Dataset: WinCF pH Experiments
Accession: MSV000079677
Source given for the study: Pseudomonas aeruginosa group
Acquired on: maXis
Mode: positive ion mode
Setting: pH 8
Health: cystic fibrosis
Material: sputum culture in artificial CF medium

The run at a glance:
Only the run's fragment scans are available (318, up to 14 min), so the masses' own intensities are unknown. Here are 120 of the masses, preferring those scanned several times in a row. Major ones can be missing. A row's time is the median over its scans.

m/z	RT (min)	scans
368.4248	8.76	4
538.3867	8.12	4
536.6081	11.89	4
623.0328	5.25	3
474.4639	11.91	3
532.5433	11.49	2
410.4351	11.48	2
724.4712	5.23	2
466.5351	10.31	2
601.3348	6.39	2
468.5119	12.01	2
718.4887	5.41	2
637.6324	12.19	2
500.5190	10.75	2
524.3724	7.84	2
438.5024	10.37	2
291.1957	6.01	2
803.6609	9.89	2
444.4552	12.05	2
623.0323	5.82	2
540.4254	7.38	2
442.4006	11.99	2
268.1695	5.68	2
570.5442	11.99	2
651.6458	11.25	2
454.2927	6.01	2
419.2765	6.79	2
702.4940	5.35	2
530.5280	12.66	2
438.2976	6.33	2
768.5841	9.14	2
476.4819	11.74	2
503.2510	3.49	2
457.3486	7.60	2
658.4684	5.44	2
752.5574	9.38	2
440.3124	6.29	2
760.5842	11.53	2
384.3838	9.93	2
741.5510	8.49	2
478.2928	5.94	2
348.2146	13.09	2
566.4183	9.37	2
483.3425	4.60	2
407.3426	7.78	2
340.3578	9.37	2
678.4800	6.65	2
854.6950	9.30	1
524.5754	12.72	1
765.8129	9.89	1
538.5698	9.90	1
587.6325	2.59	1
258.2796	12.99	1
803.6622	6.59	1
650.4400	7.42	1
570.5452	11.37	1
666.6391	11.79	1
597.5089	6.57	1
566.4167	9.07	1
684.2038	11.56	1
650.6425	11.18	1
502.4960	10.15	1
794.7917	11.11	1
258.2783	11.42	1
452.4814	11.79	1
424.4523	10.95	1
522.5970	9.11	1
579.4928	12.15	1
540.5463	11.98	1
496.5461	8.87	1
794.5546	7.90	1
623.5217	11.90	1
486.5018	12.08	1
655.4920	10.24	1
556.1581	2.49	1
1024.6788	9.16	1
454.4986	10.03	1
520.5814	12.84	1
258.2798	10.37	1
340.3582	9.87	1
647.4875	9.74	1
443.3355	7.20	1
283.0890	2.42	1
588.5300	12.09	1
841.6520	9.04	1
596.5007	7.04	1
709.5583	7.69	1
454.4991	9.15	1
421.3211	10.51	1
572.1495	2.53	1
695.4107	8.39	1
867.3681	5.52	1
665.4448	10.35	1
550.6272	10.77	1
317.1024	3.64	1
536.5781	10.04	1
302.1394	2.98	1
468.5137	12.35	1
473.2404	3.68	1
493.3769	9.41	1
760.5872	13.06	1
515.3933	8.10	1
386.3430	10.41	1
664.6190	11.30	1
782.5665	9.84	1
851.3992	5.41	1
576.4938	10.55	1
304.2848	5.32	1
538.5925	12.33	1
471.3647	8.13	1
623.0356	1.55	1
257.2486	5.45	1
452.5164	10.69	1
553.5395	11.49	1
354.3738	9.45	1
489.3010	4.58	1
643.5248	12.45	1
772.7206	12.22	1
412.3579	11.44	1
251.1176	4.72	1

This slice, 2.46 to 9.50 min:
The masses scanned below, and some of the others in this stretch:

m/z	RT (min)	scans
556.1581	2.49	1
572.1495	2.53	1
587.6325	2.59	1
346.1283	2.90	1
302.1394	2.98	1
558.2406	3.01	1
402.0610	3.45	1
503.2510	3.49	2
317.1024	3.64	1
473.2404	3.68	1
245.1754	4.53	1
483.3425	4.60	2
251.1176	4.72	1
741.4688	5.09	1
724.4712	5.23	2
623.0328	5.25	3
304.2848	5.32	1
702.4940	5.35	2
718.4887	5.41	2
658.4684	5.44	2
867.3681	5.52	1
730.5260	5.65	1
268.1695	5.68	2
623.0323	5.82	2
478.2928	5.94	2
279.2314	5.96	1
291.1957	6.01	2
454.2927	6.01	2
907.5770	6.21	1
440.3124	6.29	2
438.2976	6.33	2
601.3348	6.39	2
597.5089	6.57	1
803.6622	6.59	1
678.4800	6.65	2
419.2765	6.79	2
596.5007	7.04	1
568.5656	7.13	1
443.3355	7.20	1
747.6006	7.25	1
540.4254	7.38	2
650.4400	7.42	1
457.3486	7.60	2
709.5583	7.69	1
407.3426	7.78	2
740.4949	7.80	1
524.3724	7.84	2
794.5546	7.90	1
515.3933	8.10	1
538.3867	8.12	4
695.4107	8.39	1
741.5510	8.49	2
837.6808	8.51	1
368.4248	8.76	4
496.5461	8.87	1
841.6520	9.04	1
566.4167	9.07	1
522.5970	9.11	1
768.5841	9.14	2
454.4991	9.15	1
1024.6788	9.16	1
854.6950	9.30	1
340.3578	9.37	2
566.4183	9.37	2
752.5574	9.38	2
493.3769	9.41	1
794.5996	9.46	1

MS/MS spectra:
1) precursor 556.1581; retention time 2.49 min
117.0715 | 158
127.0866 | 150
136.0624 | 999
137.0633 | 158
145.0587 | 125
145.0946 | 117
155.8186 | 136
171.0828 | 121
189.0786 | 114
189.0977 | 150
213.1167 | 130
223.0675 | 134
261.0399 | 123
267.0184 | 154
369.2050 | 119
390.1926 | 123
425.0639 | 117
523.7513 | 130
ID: Ion formula probably C20H27N7O10P+. This scan alone may not settle the call. Estimated probability 0.70.
Peak formulas, by exact mass:
- 369.2050 C19H25N6O2+
- 189.0977 C6H13N4O3+
- 127.0866 C6H11N2O+
Possible structures for C20H26N7O10P [M+H]+ (probability):
- Cc1cn(C2CC(OP(=O)(O)OCC3OC(n4cnc5c(N)ncnc54)CC3O)C(CO)O2)c(=O)[nH]c1=O, p=0.24
- Cc1cn(C2CC(O)C(COP(=O)(O)OCC3OC(n4cnc5c(N)ncnc54)CC3O)O2)c(=O)[nH]c1=O, p=0.04
- Cc1cn(C2CC(O)C(COP(=O)(O)OC3CC(n4cnc5c(N)ncnc54)OC3CO)O2)c(=O)[nH]c1=O, p=0.03
- other, p=0.69

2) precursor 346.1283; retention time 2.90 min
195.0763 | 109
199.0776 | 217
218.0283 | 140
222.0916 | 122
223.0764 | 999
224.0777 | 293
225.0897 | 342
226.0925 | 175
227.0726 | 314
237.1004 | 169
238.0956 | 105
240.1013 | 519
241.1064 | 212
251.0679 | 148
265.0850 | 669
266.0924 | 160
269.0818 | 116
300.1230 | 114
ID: C18H20NO6+; most likely C18H19NO6 as [M+H]+. No structure assigned. Estimated probability 0.91.
Peak formulas, by exact mass:
- 300.1230 C17H18NO4+ (CH2O2 lost)
- 269.0818 C16H13O4+ (C2H7NO2 lost)
- 266.0924 C17H14O3+•
- 265.0850 C17H13O3+
- 240.1013 C15H14NO2+
- 237.1004 C12H15NO4+•
- 227.0726 C17H9N+•
- 225.0897 C15H13O2+
- 223.0764 C15H11O2+
- 222.0916 C15H12NO+
Possible structures for C18H19NO6 [M+H]+ (probability):
- NC(Cc1ccc(O)c(-c2cc(CCC(=O)O)ccc2O)c1)C(=O)O (in silico), p=0.19
- other, p=0.81

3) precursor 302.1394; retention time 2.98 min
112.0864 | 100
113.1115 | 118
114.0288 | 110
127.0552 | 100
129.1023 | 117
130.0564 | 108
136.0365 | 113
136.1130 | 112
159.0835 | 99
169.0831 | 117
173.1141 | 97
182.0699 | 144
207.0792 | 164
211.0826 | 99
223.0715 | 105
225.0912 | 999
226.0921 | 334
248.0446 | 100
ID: The ion is C17H20NO4+. Some main peaks are unassigned, so the spectrum may be mixed.

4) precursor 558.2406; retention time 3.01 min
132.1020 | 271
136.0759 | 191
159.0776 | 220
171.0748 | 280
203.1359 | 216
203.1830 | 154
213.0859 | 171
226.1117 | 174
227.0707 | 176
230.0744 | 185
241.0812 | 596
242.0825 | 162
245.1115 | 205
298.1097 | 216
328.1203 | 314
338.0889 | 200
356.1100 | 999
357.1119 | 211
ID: By mass alone: 136.0759 C8H10NO+. Commonly read as 136.0759 (tyrosine immonium), though other structures fit.

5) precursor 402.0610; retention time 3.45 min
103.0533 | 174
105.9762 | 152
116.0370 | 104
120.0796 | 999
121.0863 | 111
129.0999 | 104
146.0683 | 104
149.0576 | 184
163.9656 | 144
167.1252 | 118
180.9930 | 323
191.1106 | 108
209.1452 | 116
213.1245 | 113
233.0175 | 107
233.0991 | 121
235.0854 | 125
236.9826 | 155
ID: By mass alone: 121.0863 C5H13O3+.

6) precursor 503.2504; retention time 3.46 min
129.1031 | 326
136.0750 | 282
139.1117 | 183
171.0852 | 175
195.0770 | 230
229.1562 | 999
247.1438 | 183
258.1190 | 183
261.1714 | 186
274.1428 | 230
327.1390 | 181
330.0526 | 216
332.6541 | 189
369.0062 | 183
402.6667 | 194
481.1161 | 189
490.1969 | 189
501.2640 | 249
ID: Ion formula probably C25H35N4O7+. This scan alone may not settle the call. Estimated probability 0.78.
Peak formulas, by exact mass:
- 327.1390 C23H19O2+
- 274.1428 C16H20NO3+
- 261.1714 C14H21N4O+
- 258.1190 C11H18N2O5+•
- 247.1438 C14H19N2O2+
- 229.1562 C14H19N3+•
- 195.0770 C9H11N2O3+
- 139.1117 C9H15O+
- 136.0750 C8H10NO+
- 129.1031 C6H13N2O+

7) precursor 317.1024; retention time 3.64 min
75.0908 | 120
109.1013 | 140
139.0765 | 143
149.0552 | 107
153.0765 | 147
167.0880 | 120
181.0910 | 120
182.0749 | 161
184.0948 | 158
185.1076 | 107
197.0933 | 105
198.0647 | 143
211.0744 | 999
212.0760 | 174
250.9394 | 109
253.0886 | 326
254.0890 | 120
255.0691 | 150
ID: By mass alone: 109.1013 C8H13+, 75.0908 C3H11N2+.

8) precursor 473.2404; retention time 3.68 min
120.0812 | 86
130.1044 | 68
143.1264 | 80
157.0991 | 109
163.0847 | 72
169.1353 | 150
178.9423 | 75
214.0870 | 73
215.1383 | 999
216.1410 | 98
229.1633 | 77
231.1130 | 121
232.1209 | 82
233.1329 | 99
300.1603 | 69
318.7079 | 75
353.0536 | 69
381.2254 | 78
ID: C24H33N4O6+; most likely C24H32N4O6 as [M+H]+. No structure assigned. This scan alone may not settle the call. Estimated probability 0.86.
Peak formulas, by exact mass:
- 300.1603 C18H22NO3+
- 233.1329 C18H17+
- 231.1130 C13H15N2O2+
- 215.1383 C10H19N2O3+
- 214.0870 C13H12NO2+
- 120.0812 C8H10N+
Possible structures for C24H32N4O6 [M+H]+ (probability):
- CC(C)C(NC(=O)C1CCCN1C(=O)C(Cc1ccccc1)NC(=O)C1CCC(=O)N1)C(=O)O (in silico), p=0.14
- other, p=0.86

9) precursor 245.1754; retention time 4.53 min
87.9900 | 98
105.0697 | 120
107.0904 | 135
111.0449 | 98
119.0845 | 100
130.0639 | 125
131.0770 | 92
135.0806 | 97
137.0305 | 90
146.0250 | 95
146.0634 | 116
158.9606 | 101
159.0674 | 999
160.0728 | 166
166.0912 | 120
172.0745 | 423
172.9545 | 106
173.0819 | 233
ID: Ranked ion formulas (unconfirmed): C14H21N4+ 0.10.

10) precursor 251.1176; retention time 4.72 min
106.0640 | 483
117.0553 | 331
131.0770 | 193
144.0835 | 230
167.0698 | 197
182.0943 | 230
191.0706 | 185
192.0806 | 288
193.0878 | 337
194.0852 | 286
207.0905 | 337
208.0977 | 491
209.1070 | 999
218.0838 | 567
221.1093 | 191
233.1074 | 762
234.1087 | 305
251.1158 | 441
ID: C16H15N2O+; most likely C16H14N2O as [M+H]+. No structure assigned.

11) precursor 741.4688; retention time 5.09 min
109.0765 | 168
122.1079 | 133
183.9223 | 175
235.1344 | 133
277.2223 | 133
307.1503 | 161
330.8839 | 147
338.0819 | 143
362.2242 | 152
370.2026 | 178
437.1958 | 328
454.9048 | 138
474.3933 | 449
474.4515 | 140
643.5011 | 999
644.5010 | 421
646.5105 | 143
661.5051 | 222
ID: By mass alone: 109.0765 C6H9N2+.

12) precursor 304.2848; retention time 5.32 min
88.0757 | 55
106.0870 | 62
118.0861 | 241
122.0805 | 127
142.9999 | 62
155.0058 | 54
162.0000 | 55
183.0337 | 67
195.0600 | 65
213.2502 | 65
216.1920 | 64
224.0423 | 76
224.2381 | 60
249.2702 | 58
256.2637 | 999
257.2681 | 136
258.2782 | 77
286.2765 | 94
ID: The ion is C17H38NO3+. Estimated probability 0.94.
Peak formulas, by exact mass:
- 258.2782 C16H36NO+ (CH2O2 lost)
- 256.2637 C16H34NO+ (CH4O2 lost)
- 224.2381 C15H30N+
- 122.0805 C4H12NO3+
- 118.0861 C5H12NO2+
- 106.0870 C4H12NO2+
- 88.0757 C4H10NO+

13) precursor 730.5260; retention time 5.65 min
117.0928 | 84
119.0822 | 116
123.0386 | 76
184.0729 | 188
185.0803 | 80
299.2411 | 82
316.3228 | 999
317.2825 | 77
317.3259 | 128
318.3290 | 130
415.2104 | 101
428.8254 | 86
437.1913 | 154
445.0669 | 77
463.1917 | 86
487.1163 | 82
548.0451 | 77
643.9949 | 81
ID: Ion formula probably C43H72NO8+. Estimated probability 0.69.
Peak formulas, by exact mass:
- 415.2104 C24H31O6+
- 317.2825 C22H37O+
- 316.3228 C19H42NO2+
- 185.0803 C9H13O4+

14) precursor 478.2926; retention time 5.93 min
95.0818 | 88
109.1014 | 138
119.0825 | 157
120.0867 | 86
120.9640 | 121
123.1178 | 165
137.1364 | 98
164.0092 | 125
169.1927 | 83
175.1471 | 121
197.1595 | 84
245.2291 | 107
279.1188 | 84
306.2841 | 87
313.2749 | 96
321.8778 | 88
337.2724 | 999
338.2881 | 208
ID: LPE 18:2, C23H44NO7P, [M+H]+; lysophosphatidylethanolamine by its class-specific fragments.
Peak formulas, by exact mass:
- 337.2724 C21H37O3+
- 313.2749 C19H37O3+
- 175.1471 C13H19+
- 109.1014 C8H13+

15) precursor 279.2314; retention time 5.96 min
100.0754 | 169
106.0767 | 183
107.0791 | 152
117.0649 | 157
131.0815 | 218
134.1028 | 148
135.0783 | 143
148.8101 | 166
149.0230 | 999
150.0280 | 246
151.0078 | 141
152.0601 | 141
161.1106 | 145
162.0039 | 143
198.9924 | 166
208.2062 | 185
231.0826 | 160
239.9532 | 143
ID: Ion formula probably C18H31O2+. Some main peaks are unassigned, so the spectrum may be mixed.

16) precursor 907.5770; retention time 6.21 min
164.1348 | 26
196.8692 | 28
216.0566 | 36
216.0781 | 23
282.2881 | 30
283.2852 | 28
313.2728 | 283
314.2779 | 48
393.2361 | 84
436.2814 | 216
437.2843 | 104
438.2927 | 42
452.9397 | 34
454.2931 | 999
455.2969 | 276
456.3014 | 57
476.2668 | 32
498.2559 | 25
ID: The ion is C42H89N2O14P2+. Estimated probability 1.00.
Peak formulas, by exact mass:
- 313.2728 C19H37O3+

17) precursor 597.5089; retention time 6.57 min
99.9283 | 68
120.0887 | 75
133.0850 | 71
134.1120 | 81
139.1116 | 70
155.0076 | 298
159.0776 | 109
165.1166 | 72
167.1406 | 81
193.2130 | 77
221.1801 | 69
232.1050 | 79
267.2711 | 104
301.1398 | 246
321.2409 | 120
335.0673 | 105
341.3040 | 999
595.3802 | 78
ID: Ion formula probably C36H69O6+. Estimated probability 0.84.
Peak formulas, by exact mass:
- 341.3040 C21H41O3+
- 321.2409 C20H33O3+
- 139.1116 C9H15O+

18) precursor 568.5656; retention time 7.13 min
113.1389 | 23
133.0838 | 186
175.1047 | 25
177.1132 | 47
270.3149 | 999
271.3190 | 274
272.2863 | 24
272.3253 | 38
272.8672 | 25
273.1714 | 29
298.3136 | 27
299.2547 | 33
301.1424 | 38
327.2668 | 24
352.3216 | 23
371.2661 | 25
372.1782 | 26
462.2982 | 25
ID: Ion formula probably C36H74NO3+. This scan alone may not settle the call. Estimated probability 0.75.
Peak formulas, by exact mass:
- 270.3149 C18H40N+

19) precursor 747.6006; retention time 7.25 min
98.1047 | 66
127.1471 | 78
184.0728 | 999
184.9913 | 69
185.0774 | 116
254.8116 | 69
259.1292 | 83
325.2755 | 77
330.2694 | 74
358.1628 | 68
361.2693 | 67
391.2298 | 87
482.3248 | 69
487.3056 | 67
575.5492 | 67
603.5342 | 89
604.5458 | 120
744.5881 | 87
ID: Ion formula probably C41H84N2O7P+.
Peak formulas, by exact mass:
- 482.3248 C23H49NO7P+
- 184.0728 C5H15NO4P+
- 127.1471 C9H19+

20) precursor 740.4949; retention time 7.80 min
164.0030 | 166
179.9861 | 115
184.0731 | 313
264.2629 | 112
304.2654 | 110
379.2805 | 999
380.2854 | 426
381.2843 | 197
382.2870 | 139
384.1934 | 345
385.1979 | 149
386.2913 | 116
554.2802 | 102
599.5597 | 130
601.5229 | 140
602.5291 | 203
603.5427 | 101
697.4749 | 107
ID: Not annotated.

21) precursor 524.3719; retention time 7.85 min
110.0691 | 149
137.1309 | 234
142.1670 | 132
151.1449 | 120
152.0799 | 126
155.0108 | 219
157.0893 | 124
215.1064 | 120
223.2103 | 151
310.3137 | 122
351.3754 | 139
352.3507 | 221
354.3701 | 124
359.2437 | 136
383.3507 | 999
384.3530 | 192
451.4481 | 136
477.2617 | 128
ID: LPE 21:0, C26H54NO7P, [M+H]+; lysophosphatidylethanolamine by its class-specific fragments.
Peak formulas, by exact mass:
- 383.3507 C24H47O3+
- 215.1064 C14H15O2+
- 157.0893 C11H11N+•
- 155.0108 C3H8O5P+

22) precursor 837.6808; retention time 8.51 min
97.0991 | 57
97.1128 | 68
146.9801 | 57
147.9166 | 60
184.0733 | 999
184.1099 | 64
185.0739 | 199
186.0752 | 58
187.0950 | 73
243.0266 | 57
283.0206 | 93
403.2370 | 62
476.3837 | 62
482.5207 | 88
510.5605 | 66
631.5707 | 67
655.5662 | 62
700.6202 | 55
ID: Tentatively the lipid SM 44:4;O2 (C49H93N2O6P, [M+H]+). This scan alone may not settle the call. Estimated probability 0.53.
Peak formulas, by exact mass:
- 510.5605 C34H72NO+
- 476.3837 C26H55NO4P+
- 184.1099 C6H19NO3P+
- 184.0733 C5H15NO4P+

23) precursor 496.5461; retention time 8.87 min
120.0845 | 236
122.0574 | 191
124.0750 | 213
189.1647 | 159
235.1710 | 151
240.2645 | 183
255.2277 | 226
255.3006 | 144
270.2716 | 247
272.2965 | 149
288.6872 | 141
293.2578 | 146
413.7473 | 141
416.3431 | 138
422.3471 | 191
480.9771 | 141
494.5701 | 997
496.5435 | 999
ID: Ion formula probably C33H70NO+. This scan alone may not settle the call. Some main peaks are unassigned, so the spectrum may be mixed.

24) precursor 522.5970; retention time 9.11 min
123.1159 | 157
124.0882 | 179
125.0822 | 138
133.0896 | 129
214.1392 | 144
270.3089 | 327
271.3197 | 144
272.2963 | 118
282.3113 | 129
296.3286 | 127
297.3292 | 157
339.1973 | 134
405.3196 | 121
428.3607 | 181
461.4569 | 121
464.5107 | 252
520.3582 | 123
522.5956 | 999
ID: Ion formula probably C36H76N+. Some main peaks are unassigned, so the spectrum may be mixed.

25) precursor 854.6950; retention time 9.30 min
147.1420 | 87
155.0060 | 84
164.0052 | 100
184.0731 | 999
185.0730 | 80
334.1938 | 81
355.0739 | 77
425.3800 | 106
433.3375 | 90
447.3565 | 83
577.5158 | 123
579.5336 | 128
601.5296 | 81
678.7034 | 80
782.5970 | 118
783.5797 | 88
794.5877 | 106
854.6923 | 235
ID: Lipid: PC O-42:3 (C50H96NO7P, [M+H]+).
Peak formulas, by exact mass:
- 854.6923 C50H97NO7P+ precursor
- 601.5296 C36H74O4P+
- 579.5336 C37H71O4+
- 577.5158 C37H69O4+
- 447.3565 C25H52O4P+
- 425.3800 C30H49O+
- 184.0731 C5H15NO4P+

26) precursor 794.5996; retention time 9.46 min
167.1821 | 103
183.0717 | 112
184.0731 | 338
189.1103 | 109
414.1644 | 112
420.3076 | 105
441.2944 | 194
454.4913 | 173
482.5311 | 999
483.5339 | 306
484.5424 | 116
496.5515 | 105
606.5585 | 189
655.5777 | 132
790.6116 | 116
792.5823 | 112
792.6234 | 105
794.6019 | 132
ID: Tentatively the lipid PC O-38:5 (C46H84NO7P, [M+H]+). This scan alone may not settle the call. Estimated probability 0.64.
Peak formulas, by exact mass:
- 794.6019 C46H85NO7P+ precursor
- 655.5777 C40H80O4P+
- 482.5311 C32H68NO+
- 441.2944 C21H46O7P+
- 414.1644 C19H29NO7P+
- 184.0731 C5H15NO4P+

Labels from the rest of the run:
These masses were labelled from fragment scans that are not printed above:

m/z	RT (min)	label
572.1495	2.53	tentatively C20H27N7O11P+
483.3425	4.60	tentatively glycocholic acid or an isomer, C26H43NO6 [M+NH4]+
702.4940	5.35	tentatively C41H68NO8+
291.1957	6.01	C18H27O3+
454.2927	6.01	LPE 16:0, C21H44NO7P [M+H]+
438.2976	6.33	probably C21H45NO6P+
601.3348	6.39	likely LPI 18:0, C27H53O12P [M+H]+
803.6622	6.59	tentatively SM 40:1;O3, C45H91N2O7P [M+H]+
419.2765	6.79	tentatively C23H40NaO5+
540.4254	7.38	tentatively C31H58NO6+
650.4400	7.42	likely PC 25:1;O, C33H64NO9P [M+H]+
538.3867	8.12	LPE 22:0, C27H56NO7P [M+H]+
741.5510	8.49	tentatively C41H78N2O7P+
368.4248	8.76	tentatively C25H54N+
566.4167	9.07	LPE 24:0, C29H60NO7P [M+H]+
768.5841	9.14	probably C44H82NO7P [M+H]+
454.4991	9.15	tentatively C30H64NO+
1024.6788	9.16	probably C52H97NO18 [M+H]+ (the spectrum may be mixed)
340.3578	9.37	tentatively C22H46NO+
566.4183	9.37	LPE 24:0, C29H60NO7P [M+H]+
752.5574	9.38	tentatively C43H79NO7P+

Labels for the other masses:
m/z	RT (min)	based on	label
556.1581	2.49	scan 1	tentatively C20H27N7O10P+
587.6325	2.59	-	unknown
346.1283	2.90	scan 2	probably C18H19NO6 [M+H]+
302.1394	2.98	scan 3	probably C17H20NO4+ (the spectrum may be mixed)
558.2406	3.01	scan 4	unknown
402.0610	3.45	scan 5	unknown
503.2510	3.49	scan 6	tentatively C25H35N4O7+
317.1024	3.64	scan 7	unknown
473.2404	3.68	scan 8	probably C24H32N4O6 [M+H]+
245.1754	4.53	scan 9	unknown
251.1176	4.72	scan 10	probably C16H14N2O [M+H]+
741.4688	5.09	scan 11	unknown
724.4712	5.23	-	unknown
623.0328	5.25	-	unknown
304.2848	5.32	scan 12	C17H38NO3+
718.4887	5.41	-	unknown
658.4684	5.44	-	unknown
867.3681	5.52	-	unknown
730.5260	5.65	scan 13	tentatively C43H72NO8+
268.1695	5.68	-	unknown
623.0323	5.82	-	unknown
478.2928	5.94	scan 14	LPE 18:2, C23H44NO7P [M+H]+
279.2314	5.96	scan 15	tentatively C18H31O2+ (the spectrum may be mixed)
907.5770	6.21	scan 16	C42H89N2O14P2+
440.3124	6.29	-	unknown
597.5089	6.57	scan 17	tentatively C36H69O6+
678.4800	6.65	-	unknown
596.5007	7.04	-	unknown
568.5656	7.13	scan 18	tentatively C36H74NO3+
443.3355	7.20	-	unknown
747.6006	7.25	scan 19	tentatively C41H84N2O7P+
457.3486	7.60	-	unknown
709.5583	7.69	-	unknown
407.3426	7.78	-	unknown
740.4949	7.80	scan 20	unknown
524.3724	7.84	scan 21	LPE 21:0, C26H54NO7P [M+H]+
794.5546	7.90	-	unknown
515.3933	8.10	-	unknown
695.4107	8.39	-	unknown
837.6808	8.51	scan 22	tentatively SM 44:4;O2, C49H93N2O6P [M+H]+
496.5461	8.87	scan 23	tentatively C33H70NO+ (the spectrum may be mixed)
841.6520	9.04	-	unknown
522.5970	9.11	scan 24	tentatively C36H76N+ (the spectrum may be mixed)
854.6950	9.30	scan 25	PC O-42:3, C50H96NO7P [M+H]+
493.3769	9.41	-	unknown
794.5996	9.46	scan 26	tentatively PC O-38:5, C46H84NO7P [M+H]+